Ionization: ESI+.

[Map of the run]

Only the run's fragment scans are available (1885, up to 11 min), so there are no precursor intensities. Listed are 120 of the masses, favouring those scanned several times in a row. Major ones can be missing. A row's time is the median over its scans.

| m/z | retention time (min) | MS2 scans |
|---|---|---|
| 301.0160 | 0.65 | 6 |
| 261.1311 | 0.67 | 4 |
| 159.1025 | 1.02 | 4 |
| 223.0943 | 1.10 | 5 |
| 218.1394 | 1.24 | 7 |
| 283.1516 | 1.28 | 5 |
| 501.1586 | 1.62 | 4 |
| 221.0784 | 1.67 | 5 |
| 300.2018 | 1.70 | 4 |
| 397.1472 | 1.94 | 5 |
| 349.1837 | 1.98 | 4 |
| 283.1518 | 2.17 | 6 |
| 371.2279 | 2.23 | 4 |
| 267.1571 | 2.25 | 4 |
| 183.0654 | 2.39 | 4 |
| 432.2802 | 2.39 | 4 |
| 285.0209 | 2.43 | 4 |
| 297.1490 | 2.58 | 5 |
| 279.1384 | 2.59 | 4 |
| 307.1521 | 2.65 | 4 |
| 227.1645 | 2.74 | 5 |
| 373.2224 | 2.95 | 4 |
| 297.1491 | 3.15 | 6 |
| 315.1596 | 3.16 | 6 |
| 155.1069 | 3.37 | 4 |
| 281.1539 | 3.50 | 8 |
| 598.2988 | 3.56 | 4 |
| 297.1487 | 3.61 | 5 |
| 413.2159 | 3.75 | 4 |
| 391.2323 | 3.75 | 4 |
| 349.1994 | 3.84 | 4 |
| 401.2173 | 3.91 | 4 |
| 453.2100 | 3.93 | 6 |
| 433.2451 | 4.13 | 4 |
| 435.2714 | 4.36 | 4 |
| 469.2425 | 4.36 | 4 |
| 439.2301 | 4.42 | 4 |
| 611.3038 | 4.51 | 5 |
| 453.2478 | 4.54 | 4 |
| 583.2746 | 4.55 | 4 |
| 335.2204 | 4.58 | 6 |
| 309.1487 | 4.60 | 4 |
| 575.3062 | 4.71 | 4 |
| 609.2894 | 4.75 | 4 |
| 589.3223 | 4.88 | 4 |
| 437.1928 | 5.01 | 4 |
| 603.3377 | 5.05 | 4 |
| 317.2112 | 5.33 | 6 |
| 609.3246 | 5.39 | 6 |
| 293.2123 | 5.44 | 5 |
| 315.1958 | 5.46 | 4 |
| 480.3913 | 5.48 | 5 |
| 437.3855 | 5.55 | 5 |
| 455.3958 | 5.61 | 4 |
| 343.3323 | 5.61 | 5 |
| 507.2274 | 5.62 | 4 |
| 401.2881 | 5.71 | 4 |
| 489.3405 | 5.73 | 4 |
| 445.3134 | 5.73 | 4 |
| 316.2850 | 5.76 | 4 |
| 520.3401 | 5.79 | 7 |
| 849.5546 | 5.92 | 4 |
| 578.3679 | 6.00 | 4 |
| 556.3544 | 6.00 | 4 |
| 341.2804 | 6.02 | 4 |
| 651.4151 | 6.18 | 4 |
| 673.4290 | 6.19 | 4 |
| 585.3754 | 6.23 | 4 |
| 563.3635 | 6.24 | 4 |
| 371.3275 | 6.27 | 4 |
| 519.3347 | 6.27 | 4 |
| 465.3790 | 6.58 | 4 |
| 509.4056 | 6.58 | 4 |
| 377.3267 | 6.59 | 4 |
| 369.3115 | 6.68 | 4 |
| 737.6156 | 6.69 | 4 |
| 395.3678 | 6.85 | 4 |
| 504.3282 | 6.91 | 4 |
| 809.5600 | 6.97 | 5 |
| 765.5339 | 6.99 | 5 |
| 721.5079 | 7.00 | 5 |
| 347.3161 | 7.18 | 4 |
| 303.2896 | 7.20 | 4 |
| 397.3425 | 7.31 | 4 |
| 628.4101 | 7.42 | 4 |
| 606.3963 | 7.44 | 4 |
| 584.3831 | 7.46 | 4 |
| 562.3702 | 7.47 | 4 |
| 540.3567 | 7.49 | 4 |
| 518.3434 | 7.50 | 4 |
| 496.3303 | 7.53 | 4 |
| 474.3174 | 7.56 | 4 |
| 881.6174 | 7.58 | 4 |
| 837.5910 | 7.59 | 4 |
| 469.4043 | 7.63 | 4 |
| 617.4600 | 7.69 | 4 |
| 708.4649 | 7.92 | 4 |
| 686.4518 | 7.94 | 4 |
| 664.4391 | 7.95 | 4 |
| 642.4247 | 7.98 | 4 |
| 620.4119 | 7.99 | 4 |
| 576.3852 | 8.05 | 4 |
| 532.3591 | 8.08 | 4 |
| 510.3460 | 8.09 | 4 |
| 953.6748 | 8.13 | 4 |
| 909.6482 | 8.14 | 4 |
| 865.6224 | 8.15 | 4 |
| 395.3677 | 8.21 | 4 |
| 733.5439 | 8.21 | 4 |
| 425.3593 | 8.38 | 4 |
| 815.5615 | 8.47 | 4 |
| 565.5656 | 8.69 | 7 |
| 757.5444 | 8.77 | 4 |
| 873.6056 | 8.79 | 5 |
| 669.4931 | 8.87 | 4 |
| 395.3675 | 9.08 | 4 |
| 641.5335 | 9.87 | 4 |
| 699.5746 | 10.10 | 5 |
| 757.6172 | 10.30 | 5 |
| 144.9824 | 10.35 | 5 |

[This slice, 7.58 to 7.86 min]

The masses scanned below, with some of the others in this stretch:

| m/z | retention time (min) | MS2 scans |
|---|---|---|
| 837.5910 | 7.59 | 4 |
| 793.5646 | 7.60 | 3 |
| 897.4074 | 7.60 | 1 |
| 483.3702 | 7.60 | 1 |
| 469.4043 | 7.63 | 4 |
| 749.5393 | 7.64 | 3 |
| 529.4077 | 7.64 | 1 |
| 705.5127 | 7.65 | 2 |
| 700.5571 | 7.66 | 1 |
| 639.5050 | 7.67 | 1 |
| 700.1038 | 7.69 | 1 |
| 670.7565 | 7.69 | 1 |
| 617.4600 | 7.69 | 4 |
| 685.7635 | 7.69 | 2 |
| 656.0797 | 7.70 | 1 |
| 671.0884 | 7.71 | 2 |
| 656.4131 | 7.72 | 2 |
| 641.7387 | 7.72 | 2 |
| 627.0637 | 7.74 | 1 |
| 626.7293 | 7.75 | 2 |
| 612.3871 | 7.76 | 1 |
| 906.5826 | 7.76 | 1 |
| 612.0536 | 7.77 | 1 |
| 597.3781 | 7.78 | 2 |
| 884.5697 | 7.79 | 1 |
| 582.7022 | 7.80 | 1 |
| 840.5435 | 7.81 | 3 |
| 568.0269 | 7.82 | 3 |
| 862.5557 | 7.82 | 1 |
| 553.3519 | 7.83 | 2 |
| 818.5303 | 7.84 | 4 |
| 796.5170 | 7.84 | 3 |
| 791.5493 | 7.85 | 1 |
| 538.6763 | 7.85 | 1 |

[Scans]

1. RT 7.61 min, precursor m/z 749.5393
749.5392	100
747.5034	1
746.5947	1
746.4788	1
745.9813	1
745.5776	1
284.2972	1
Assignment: Best ion formula, uncertain: C38H78NaO12+. This ion alone may not settle the call.

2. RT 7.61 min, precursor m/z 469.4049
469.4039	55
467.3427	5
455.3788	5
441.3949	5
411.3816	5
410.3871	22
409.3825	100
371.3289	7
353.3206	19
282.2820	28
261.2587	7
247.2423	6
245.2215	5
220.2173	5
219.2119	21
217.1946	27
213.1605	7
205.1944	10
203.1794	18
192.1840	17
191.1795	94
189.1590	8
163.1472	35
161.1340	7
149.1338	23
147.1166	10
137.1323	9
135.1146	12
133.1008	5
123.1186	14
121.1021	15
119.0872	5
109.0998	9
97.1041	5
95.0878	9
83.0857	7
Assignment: Likely formula C32H52O2 ([M+H]+, ion C32H53O2+). (p = 0.89).
Assigned peaks:
  83.0857 = C6H11+
  133.1008 = C10H13+
  137.1323 = C10H17+
  147.1166 = C11H15+
  163.1472 = C12H19+
  191.1795 = C14H23+
  203.1794 = C15H23+
  205.1944 = C15H25+
  217.1946 = C16H25+
  247.2423 = C18H31+
  353.3206 = C26H41+
  371.3289 = C26H43O+ (C6H10O lost)
  409.3825 = C30H49+ (C2H4O2 lost)
  469.4039 = precursor
Structure candidates for C32H52O2 [M+H]+, most likely first:
  0.07 beta-amyrin acetate, CC(=O)OC1CCC2(C)C(CCC3(C)C2CC=C2C4CC(C)(C)CCC4(C)CCC23C)C1(C)C
  0.07 CC(=O)OC1CCC2(C)C(CCC3(C)C2CC=C2C4C(C)C(C)CCC4(C)CCC23C)C1(C)C
  0.86 something else

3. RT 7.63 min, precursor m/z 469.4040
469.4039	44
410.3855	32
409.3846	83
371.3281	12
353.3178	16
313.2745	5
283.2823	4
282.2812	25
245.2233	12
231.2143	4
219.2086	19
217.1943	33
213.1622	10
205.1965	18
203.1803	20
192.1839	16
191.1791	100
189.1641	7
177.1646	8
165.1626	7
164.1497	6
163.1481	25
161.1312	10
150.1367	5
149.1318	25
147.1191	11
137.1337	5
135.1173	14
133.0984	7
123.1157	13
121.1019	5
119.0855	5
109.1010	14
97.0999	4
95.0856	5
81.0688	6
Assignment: Composition C32H53O2+; not identified further. A better scan would help confirm this.

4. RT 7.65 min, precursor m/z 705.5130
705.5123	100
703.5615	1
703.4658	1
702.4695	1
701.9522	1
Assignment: Best ion formula, uncertain: C36H74NaO11+. This ion alone may not settle the call.

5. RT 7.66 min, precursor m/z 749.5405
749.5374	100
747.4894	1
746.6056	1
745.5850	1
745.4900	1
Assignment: Best ion formula, uncertain: C38H78NaO12+. This ion alone may not settle the call.

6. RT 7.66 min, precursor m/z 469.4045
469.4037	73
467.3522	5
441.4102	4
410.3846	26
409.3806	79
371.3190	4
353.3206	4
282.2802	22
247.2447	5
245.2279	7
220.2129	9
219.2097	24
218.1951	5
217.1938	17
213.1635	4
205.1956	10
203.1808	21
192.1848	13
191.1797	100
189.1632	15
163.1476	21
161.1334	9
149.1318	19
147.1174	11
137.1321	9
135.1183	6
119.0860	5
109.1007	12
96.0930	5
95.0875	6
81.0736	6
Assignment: Likely formula C32H52O2 ([M+H]+, ion C32H53O2+). (p = 0.73).
Assigned peaks:
  109.1007 = C8H13+
  119.0860 = C9H11+
  137.1321 = C10H17+
  147.1174 = C11H15+
  149.1318 = C11H17+
  163.1476 = C12H19+
  189.1632 = C14H21+
  191.1797 = C14H23+
  205.1956 = C15H25+
  213.1635 = C16H21+
  217.1938 = C16H25+
  219.2097 = C16H27+
  353.3206 = C26H41+
  409.3806 = C30H49+ (C2H4O2 lost)
  441.4102 = C31H53O+ (CO lost)
  469.4037 = precursor
Structure candidates for C32H52O2 [M+H]+, most likely first:
  0.10 beta-amyrin acetate, CC(=O)OC1CCC2(C)C(CCC3(C)C2CC=C2C4CC(C)(C)CCC4(C)CCC23C)C1(C)C
  0.08 CC(=O)OC1CCC2(C)C(CCC3(C)C2CC=C2C4C(C)C(C)CCC4(C)CCC23C)C1(C)C
  0.82 something else

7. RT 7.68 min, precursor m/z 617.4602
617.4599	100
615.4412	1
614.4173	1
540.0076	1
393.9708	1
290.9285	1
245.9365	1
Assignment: Best ion formula, uncertain: C32H66NaO9+. This ion alone may not settle the call.

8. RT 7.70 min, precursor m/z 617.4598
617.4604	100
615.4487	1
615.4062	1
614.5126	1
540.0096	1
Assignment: Best ion formula, uncertain: C32H66NaO9+. This ion alone may not settle the call.

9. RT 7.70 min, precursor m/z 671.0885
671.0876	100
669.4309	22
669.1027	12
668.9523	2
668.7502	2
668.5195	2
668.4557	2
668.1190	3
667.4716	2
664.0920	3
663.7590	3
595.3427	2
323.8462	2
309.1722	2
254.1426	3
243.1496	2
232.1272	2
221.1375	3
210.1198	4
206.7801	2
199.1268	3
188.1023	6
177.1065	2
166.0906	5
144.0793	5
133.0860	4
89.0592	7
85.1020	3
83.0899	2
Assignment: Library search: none. Formula: undetermined. Low-mass fragments fit 133.0860 C6H13O3+, 89.0592 C4H9O2+.

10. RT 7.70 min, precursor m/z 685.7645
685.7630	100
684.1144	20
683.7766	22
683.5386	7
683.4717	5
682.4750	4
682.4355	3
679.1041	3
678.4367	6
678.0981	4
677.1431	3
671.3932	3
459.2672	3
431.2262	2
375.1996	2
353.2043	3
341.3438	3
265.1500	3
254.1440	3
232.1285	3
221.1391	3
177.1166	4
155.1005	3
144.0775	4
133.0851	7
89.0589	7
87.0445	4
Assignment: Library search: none. Formula: undetermined. Low-mass fragments fit 89.0589 C4H9O2+, 87.0445 C4H7O2+.

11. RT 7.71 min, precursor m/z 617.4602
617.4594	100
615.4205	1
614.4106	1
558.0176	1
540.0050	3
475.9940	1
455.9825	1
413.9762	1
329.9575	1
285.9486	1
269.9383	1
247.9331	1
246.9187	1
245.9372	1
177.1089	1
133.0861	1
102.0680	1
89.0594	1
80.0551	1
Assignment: Best ion formula, uncertain: C32H66NaO9+. This ion alone may not settle the call.

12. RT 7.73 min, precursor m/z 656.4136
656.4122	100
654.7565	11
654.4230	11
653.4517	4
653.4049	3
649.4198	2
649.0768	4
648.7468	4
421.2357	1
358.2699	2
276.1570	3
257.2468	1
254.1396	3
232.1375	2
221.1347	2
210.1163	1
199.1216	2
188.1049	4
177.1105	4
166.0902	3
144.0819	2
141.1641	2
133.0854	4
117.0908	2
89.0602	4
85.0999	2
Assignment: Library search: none. Formula: undetermined. Low-mass fragments fit 141.1641 C10H21+, 117.0908 C6H13O2+, 89.0602 C4H9O2+.

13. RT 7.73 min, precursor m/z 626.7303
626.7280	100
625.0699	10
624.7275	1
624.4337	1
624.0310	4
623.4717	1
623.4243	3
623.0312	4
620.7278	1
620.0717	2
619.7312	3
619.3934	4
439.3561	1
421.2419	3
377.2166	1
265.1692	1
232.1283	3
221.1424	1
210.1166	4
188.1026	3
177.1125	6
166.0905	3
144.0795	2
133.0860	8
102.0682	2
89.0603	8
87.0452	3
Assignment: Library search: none. Formula: undetermined. Low-mass fragments fit 133.0860 C6H13O3+, 89.0603 C4H9O2+.

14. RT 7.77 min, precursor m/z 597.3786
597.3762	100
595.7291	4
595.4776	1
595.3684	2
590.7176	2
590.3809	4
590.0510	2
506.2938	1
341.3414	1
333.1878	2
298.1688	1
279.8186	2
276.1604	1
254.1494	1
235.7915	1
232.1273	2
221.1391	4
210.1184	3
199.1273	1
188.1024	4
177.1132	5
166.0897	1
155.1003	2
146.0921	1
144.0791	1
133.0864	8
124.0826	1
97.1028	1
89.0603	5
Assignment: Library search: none. Formula: undetermined. Low-mass fragments fit 146.0921 C5H12N3O2+, 133.0864 C6H13O3+, 89.0603 C4H9O2+.

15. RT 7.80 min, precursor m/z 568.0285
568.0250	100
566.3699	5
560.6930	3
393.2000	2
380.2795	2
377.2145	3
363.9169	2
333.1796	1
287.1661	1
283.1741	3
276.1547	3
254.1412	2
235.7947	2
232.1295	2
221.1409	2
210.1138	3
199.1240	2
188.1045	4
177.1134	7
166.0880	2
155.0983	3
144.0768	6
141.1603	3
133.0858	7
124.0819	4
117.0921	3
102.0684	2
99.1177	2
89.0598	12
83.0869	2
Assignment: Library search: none. Formula: undetermined. Low-mass fragments fit 133.0858 C6H13O3+, 89.0598 C4H9O2+.

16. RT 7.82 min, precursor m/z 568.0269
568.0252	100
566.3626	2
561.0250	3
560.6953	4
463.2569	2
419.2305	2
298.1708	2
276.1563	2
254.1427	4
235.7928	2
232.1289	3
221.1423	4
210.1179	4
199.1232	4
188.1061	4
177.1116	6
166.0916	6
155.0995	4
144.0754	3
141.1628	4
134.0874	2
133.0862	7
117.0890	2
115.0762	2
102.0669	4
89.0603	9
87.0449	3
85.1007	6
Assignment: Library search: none. Formula: undetermined. Low-mass fragments fit 141.1628 C10H21+, 133.0862 C6H13O3+, 85.1007 C6H13+.

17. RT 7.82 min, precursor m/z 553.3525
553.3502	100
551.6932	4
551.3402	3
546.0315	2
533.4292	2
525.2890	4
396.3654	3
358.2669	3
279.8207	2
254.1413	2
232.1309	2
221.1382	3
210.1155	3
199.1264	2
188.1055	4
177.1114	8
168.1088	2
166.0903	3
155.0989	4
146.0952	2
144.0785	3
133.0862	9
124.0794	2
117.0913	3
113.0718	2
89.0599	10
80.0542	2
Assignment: Best ion formula, uncertain: C32H50NaO6+. A better scan would help confirm this.

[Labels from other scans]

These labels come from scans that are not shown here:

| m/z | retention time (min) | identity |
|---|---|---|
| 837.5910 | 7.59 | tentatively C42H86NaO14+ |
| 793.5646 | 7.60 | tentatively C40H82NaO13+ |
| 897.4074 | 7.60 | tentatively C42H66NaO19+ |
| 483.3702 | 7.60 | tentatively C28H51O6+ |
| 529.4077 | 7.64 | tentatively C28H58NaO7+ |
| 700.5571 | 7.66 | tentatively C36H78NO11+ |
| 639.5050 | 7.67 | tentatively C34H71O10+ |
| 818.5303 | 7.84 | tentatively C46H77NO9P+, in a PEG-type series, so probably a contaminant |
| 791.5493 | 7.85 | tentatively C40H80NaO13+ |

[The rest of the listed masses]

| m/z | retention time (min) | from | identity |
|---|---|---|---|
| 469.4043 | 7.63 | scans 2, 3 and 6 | probably C32H52O2 [M+H]+ |
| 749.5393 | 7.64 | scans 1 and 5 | tentatively C38H78NaO12+ |
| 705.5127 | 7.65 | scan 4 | tentatively C36H74NaO11+ |
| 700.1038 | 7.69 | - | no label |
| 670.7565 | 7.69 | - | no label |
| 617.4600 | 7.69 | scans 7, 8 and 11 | tentatively C32H66NaO9+ |
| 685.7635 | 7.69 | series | probably an ethoxylated polymer, one of a series 44.026 Da apart in neutral mass |
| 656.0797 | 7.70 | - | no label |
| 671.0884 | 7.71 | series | probably an ethoxylated polymer, one of a series 44.026 Da apart in neutral mass |
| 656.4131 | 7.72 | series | probably an ethoxylated polymer, one of a series 44.026 Da apart in neutral mass |
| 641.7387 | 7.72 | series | probably an ethoxylated polymer, one of a series 44.026 Da apart in neutral mass |
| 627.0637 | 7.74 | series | probably an ethoxylated polymer, one of a series 44.026 Da apart in neutral mass |
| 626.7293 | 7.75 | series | probably an ethoxylated polymer, one of a series 44.026 Da apart in neutral mass |
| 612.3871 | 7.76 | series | probably an ethoxylated polymer, one of a series 44.026 Da apart in neutral mass |
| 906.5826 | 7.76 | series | probably an ethoxylated polymer, one of a series 44.026 Da apart in neutral mass |
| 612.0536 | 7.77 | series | probably an ethoxylated polymer, one of a series 44.026 Da apart in neutral mass |
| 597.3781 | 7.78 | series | probably an ethoxylated polymer, one of a series 44.026 Da apart in neutral mass |
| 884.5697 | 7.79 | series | probably an ethoxylated polymer, one of a series 44.026 Da apart in neutral mass |
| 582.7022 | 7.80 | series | probably an ethoxylated polymer, one of a series 44.026 Da apart in neutral mass |
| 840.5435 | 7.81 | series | probably an ethoxylated polymer, one of a series 44.026 Da apart in neutral mass |
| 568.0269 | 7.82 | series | probably an ethoxylated polymer, one of a series 44.026 Da apart in neutral mass |
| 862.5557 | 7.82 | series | probably an ethoxylated polymer, one of a series 44.026 Da apart in neutral mass |
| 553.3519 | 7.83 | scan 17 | tentatively C32H50NaO6+, in a PEG-type series, so probably a contaminant |
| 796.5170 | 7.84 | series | probably an ethoxylated polymer, one of a series 44.026 Da apart in neutral mass |
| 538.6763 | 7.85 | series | probably an ethoxylated polymer, one of a series 44.026 Da apart in neutral mass |